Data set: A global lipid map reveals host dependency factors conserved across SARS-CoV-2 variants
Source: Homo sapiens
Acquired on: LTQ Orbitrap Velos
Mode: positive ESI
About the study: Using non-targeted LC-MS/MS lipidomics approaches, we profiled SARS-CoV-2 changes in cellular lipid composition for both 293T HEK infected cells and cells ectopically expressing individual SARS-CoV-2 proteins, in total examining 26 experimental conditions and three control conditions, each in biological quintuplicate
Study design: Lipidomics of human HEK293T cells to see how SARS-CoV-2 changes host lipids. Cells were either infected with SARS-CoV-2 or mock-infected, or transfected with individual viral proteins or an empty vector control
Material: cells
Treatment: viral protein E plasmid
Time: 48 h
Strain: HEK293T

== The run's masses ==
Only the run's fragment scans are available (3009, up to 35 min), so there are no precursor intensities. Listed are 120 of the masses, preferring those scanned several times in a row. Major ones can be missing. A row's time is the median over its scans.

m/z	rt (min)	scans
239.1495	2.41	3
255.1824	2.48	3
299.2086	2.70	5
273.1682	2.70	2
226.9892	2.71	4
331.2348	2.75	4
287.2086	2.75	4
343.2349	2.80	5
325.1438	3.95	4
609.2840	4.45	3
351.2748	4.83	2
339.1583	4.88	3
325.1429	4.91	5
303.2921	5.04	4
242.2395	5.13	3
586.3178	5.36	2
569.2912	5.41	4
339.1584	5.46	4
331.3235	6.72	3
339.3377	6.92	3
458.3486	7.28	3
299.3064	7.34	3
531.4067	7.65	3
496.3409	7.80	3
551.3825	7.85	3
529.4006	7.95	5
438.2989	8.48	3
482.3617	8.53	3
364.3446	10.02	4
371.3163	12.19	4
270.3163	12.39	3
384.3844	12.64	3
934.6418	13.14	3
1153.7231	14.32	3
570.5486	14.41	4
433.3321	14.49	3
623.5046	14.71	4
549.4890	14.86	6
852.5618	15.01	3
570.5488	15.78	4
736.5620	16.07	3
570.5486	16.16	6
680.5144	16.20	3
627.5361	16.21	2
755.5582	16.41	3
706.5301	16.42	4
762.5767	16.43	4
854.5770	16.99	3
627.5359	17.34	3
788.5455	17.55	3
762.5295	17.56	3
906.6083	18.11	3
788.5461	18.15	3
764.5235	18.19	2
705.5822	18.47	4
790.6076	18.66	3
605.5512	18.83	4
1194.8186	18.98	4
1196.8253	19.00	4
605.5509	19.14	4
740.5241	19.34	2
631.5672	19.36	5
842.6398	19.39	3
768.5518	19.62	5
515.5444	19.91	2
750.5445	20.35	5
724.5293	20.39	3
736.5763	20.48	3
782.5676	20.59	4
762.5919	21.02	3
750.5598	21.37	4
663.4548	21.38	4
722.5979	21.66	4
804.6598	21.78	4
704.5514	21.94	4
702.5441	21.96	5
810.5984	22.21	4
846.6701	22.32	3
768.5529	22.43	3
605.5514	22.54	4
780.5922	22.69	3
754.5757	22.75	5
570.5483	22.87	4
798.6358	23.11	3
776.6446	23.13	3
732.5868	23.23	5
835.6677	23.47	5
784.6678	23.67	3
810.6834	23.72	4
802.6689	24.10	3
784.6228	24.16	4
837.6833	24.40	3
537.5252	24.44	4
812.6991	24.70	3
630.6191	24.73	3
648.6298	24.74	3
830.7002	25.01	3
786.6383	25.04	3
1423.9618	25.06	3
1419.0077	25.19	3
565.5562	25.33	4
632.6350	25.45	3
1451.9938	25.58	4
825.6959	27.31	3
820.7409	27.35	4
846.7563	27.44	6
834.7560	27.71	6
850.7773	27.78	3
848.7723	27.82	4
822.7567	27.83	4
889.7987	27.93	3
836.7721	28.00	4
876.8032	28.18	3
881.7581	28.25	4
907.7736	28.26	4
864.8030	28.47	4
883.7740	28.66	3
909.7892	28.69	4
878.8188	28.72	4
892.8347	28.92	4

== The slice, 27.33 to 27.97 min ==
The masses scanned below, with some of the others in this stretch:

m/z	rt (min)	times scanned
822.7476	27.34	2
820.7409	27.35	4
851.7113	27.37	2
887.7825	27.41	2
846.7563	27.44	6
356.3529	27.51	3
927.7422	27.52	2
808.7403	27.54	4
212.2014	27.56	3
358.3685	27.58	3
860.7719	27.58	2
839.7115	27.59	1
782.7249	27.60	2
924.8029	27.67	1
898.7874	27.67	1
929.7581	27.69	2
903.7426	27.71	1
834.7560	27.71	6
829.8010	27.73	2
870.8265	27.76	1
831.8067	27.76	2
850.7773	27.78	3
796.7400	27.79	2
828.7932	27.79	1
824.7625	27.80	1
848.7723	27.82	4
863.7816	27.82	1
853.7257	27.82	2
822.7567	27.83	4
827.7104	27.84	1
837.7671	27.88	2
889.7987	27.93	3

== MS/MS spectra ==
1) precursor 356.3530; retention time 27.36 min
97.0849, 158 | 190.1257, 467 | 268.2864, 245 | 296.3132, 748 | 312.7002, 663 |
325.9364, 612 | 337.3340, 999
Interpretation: Composition C22H46NO2+; not identified further. Much of the strong signal is not assigned to this ion.

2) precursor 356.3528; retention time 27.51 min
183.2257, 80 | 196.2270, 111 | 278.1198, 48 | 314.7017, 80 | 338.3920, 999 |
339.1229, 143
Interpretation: Composition C22H46NO2+; not identified further. Much of the strong signal is not assigned to this ion.

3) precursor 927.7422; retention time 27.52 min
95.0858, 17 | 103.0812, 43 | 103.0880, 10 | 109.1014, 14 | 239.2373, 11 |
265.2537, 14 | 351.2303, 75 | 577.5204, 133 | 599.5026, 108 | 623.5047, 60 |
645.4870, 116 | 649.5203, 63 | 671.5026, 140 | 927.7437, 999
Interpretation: Tentative composition C59H100NaO6+.
Assigned peaks:
  95.0858 C7H11+
  109.1014 C8H13+
  239.2373 C16H31O+
  265.2537 C18H33O+
  351.2303 C22H32NaO2+
  577.5204 C37H69O4+
  599.5026 C37H68NaO4+
  623.5047 C41H67O4+
  671.5026 C43H68NaO4+
  927.7437 C59H100NaO6+ precursor

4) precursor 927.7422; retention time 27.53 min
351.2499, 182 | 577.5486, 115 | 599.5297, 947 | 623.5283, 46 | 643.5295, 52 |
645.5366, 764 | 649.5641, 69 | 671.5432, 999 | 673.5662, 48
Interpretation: Composition C59H100NaO6+; not identified further. This scan alone may not settle the call.

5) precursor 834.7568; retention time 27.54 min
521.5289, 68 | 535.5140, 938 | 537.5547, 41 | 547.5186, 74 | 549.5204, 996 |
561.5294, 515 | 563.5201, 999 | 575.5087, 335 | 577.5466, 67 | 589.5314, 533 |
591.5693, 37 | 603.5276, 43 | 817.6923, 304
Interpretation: Tentative composition C52H100NO6+. This scan alone may not settle the call.

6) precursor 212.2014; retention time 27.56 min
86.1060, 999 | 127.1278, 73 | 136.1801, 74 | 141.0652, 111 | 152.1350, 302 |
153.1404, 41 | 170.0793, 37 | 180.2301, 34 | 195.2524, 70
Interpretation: Tentative composition C13H26NO+. Much of the strong signal is not assigned to this ion.

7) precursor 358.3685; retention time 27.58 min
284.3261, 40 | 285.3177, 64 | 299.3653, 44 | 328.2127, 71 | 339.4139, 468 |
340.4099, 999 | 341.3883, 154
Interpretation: Tentative composition C22H48NO2+. Much of the strong signal is not assigned to this ion.

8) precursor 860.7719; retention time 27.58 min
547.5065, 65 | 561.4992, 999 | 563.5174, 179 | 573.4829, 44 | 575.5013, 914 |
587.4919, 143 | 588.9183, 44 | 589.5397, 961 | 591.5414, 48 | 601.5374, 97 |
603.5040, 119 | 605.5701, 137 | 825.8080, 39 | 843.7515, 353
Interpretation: Composition C54H102NO6+; not identified further. Estimated probability 1.00. Class: Glycerolipids.
Assigned peaks:
  587.4919 C37H65NO4+•
  589.5397 C35H73O6+

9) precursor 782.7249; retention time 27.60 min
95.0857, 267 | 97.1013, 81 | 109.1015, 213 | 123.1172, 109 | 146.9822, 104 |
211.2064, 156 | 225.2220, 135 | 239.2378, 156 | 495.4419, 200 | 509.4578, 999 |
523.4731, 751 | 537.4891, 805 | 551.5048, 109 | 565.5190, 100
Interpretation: [M+NH4]+ of TG 45:0, C48H92O6 (rule-based lipid annotation).
Assigned peaks:
  95.0857 C7H11+
  97.1013 C7H13+
  109.1015 C8H13+
  123.1172 C9H15+
  211.2064 C14H27O+
  225.2220 C15H29O+
  239.2378 C16H31O+
  495.4419 C31H59O4+
  509.4578 C32H61O4+
  523.4731 C33H63O4+
  537.4891 C34H65O4+
  551.5048 C35H67O4+
  565.5190 C36H69O4+

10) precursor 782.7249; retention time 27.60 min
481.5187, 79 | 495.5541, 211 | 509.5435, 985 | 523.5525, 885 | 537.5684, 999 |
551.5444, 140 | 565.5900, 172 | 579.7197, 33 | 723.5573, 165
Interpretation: Tentative composition C48H96NO6+.

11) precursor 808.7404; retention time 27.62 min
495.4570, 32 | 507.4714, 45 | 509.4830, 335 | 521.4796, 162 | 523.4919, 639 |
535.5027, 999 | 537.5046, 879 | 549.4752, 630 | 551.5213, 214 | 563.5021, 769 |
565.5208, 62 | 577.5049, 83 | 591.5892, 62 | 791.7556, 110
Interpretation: Composition C50H98NO6+; not identified further.

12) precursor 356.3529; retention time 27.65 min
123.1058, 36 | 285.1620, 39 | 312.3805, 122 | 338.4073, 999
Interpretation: Composition C22H46NO2+; not identified further. Much of the strong signal is not assigned to this ion.

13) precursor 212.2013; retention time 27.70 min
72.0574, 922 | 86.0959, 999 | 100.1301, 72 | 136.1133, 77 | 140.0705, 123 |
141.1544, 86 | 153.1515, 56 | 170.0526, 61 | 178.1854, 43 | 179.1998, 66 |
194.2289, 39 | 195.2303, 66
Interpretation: Tentative composition C13H26NO+. Estimated probability 0.87.
Assigned peaks:
  86.0959 C5H12N+

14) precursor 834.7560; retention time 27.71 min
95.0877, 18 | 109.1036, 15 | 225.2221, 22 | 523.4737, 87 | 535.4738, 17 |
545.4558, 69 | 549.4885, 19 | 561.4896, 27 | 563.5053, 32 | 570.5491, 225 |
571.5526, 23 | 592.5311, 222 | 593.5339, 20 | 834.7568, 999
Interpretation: Tentative composition C52H100NO6+. Estimated probability 0.77. Class: Glycerolipids. This scan alone may not settle the call.
Assigned peaks:
  225.2221 C15H29O+
  523.4737 C33H63O4+
  535.4738 C34H63O4+
  549.4885 C35H65O4+
  561.4896 C36H65O4+
  563.5053 C36H67O4+
  592.5311 C37H70NO4+
  834.7568 C52H100NO6+ precursor

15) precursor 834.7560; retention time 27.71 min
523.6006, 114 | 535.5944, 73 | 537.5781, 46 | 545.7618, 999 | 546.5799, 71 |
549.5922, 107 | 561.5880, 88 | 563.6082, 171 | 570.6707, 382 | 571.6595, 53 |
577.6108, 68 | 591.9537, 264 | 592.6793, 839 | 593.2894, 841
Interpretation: Tentative composition C52H100NO6+.

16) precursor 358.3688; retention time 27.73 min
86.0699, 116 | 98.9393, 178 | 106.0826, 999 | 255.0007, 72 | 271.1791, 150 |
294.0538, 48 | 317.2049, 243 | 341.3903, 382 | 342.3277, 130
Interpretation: Tentative composition C22H48NO2+.

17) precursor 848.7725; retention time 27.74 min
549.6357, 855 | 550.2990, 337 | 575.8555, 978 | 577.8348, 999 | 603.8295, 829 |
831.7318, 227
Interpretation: Tentative composition C53H102NO6+. This scan alone may not settle the call. Much of the strong signal is not assigned to this ion.

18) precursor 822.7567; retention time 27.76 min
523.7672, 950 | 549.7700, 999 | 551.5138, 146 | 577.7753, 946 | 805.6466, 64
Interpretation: Composition C51H100NO6+; not identified further. This scan alone may not settle the call. Much of the strong signal is not assigned to this ion.

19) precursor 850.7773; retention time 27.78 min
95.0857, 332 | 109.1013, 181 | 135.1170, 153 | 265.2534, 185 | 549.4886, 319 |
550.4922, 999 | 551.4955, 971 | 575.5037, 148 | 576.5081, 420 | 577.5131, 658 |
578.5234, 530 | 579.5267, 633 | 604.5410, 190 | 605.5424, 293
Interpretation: Composition C53H102NO6+; not identified further. The selected precursor is its M+2 isotope peak.

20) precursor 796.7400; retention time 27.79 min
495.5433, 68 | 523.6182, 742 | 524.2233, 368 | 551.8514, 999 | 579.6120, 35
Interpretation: Tentative composition C49H98NO6+. This scan alone may not settle the call. Much of the strong signal is not assigned to this ion.

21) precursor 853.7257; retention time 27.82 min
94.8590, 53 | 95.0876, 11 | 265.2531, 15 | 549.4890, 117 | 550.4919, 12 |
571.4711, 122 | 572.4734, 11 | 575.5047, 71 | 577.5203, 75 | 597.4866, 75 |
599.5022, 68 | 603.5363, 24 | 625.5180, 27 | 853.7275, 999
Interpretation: Likely formula C53H98O6 ([M+Na]+, ion C53H98NaO6+). Estimated probability 0.95.
Assigned peaks:
  265.2531 C18H33O+
  549.4890 C35H65O4+
  571.4711 C35H64NaO4+
  575.5047 C37H67O4+
  577.5203 C37H69O4+
  597.4866 C37H66NaO4+
  599.5022 C37H68NaO4+
  603.5363 C39H71O4+
  625.5180 C39H70NaO4+
  853.7275 C53H98NaO6+ precursor

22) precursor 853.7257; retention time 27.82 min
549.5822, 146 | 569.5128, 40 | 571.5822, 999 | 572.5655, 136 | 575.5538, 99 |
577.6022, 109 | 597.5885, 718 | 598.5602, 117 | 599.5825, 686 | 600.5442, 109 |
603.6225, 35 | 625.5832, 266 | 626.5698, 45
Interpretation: Composition C53H98NaO6+; not identified further. This scan alone may not settle the call.

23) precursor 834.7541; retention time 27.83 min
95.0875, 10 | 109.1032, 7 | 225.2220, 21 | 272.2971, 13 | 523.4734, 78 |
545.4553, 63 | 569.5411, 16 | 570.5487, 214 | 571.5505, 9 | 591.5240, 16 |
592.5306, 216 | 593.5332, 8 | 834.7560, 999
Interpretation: Tentative composition C52H100NO6+. This scan alone may not settle the call. Estimated probability 0.69.
Assigned peaks:
  225.2220 C15H29O+
  523.4734 C33H63O4+
  570.5487 C35H72NO4+
  592.5306 C37H70NO4+
  834.7560 C52H100NO6+ precursor

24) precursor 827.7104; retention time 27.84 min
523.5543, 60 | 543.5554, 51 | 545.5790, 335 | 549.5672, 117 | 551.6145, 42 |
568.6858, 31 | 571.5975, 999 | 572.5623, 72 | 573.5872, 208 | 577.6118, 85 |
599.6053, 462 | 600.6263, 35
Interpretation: Composition C51H96NaO6+; not identified further. This scan alone may not settle the call.

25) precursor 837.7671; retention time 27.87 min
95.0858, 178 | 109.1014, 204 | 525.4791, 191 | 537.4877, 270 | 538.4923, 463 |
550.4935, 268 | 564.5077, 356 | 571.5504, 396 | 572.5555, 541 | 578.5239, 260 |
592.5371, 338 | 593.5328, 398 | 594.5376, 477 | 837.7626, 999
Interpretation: Tentative composition C51H101N2O6+. Another ion of the same compound would help confirm this.

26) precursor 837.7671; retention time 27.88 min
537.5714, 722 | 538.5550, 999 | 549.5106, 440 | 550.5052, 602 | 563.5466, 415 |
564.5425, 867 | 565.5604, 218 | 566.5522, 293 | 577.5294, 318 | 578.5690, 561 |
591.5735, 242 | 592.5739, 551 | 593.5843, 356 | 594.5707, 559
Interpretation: Tentative composition C51H101N2O6+. Another ion of the same compound would help confirm this.

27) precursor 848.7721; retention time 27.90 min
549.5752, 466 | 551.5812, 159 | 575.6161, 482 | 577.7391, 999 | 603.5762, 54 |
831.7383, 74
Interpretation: Elutes with scan 21, and together they fit one molecule, C53H98O6, as [M+Na]+ there and [M+NH4]+ here. The ion is then C53H102NO6+.

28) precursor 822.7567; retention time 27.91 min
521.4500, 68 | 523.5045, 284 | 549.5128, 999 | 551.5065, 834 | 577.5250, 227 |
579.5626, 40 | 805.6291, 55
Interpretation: Tentative composition C51H100NO6+. This scan alone may not settle the call.

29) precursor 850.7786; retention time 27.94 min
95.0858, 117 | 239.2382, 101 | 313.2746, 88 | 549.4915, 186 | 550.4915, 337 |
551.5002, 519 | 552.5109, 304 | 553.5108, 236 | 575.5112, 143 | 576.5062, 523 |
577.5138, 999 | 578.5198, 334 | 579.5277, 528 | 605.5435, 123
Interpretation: Composition C53H102NO6+; not identified further. The selected precursor is its M+2 isotope peak.

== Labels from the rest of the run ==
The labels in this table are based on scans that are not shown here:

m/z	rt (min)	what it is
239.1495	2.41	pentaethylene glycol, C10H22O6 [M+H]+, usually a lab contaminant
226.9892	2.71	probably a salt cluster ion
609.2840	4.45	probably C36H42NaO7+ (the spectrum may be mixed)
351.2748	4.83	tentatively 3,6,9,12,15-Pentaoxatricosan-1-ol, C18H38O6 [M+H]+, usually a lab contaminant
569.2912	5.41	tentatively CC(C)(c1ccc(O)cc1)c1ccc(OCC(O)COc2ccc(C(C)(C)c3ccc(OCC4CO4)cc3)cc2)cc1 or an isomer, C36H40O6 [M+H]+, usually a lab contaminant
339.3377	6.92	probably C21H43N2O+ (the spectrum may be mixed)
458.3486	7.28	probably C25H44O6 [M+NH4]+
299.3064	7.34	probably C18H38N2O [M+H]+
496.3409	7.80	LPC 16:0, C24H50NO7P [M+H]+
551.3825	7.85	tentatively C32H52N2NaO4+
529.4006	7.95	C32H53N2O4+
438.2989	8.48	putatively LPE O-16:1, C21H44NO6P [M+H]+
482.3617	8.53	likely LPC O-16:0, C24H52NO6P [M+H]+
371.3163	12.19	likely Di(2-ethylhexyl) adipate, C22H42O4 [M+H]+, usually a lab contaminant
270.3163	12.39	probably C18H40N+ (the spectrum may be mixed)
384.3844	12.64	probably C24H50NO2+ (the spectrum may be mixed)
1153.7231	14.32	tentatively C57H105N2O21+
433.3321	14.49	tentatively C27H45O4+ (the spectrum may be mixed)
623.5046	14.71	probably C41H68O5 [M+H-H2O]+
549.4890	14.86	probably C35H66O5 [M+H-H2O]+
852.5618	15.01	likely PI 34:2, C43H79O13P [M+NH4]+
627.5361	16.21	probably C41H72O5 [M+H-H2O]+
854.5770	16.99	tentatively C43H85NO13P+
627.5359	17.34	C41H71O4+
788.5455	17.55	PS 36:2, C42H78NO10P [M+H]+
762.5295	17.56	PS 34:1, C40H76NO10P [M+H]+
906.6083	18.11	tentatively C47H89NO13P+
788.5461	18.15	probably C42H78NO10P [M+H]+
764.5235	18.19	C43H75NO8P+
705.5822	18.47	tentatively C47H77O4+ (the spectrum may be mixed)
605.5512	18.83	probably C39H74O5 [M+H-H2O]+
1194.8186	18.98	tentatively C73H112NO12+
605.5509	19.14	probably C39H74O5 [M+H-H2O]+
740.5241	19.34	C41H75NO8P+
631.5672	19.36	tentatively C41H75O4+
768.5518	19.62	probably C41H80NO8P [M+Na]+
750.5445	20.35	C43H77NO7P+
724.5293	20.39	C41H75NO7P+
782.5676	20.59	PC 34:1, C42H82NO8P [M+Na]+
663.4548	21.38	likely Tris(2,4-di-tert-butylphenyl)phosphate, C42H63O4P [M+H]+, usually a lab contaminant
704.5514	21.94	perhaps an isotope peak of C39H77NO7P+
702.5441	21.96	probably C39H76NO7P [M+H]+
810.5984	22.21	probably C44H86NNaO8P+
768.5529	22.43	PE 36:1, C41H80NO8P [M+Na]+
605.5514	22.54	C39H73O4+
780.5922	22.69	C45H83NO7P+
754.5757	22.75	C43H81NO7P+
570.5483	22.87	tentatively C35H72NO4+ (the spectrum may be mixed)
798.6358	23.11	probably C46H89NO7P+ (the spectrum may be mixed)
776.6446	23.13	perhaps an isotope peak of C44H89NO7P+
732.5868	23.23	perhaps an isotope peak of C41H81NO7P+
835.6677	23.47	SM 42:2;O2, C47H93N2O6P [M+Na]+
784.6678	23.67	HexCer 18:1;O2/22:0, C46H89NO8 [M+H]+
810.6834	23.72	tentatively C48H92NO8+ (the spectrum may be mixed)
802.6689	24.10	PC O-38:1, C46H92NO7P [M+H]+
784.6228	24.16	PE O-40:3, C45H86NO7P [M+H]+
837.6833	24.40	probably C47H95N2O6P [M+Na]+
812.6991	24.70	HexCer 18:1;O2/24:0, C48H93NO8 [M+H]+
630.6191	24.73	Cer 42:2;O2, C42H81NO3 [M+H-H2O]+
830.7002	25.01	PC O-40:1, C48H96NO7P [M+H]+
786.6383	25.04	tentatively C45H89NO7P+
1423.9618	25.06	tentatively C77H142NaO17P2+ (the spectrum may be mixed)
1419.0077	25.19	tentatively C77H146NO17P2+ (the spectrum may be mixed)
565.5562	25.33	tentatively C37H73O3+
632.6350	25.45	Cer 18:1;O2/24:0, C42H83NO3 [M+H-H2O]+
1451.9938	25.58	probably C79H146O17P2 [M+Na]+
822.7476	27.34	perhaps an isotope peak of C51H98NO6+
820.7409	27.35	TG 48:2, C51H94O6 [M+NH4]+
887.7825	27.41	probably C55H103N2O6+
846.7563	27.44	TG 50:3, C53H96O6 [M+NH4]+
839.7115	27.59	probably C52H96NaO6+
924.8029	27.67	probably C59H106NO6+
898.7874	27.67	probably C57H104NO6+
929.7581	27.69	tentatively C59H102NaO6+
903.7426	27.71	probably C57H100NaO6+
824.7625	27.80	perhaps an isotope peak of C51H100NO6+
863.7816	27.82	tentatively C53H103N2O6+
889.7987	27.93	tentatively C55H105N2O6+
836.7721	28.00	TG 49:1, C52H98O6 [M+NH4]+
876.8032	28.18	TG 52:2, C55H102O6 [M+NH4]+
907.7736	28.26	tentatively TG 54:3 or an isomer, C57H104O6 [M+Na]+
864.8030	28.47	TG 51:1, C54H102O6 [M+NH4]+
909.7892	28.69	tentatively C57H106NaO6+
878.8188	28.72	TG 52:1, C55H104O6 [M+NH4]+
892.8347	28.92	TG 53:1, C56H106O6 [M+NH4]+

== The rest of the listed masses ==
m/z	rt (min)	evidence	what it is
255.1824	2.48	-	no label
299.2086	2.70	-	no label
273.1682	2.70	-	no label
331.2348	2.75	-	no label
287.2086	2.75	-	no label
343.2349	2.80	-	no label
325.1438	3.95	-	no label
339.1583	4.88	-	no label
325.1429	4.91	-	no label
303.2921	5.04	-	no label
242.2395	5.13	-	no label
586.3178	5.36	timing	probably [M+NH4]+ of the molecule that gives 569.2912 (C36H40O6), usually a lab contaminant
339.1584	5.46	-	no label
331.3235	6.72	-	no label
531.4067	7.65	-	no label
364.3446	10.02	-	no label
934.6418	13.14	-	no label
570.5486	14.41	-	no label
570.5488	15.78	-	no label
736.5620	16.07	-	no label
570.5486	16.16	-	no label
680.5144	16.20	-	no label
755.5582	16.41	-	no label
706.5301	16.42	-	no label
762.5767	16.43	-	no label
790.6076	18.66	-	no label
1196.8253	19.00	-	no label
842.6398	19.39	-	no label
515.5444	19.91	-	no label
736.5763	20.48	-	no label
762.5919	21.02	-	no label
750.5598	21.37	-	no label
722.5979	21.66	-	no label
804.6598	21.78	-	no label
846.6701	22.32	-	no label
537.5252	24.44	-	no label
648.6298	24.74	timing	probably [M+H]+ of the molecule that gives 630.6191 (Cer 42:2;O2)
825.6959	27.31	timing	probably [M+Na]+ of the molecule that gives 820.7409 (TG 48:2)
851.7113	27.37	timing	probably [M+Na]+ of the molecule that gives 846.7563 (TG 50:3)
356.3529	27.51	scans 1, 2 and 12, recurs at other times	probably C22H46NO2+ (the spectrum may be mixed) (perhaps background, or a peak's tail)
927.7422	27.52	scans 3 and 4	tentatively C59H100NaO6+
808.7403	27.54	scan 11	probably C50H98NO6+
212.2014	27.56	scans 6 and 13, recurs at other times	tentatively C13H26NO+ (the spectrum may be mixed) (perhaps background, or a peak's tail)
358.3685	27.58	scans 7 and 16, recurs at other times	tentatively C22H48NO2+ (the spectrum may be mixed) (perhaps background, or a peak's tail)
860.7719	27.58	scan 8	C54H102NO6+
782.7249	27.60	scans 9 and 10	TG 45:0, C48H92O6 [M+NH4]+
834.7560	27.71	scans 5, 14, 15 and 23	tentatively C52H100NO6+
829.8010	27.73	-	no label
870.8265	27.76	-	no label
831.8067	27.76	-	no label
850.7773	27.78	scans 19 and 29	perhaps an isotope peak of C53H102NO6+
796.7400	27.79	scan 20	tentatively C49H98NO6+ (the spectrum may be mixed)
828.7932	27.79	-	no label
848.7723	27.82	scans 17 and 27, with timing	probably [M+NH4]+ of the molecule that gives 853.7257 (C53H98O6)
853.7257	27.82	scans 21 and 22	probably C53H98O6 [M+Na]+
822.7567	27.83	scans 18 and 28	probably C51H100NO6+ (the spectrum may be mixed)
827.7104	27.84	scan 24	probably C51H96NaO6+
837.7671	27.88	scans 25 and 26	tentatively C51H101N2O6+
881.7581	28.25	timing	probably [M+Na]+ of the molecule that gives 876.8032 (TG 52:2)
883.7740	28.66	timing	probably [M+Na]+ of the molecule that gives 878.8188 (TG 52:1)

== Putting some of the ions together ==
- At 5.41 min, 2 masses probably come from one molecule, tentatively CC(C)(c1ccc(O)cc1)c1ccc(OCC(O)COc2ccc(C(C)(C)c3ccc(OCC4CO4)cc3)cc2)cc1 or an isomer (C36H40O6), usually a lab contaminant: 569.2912 [M+H]+ and 586.3178 [M+NH4]+.
- At 24.73 min, 2 masses probably come from one molecule, Cer 42:2;O2 (C42H81NO3): 630.6191 [M+H-H2O]+ and 648.6298 [M+H]+.
- At 27.35 min, 2 masses probably come from one molecule, TG 48:2 (C51H94O6): 820.7409 [M+NH4]+ and 825.6959 [M+Na]+.
- At 27.44 min, 2 masses probably come from one molecule, TG 50:3 (C53H96O6): 846.7563 [M+NH4]+ and 851.7113 [M+Na]+.
- At 27.82 min, 2 masses probably come from one molecule, C53H98O6: 853.7257 [M+Na]+ and 848.7723 [M+NH4]+.
- At 28.18 min, 2 masses probably come from one molecule, TG 52:2 (C55H102O6): 876.8032 [M+NH4]+ and 881.7581 [M+Na]+.
- At 28.72 min, 2 masses probably come from one molecule, TG 52:1 (C55H104O6): 878.8188 [M+NH4]+ and 883.7740 [M+Na]+.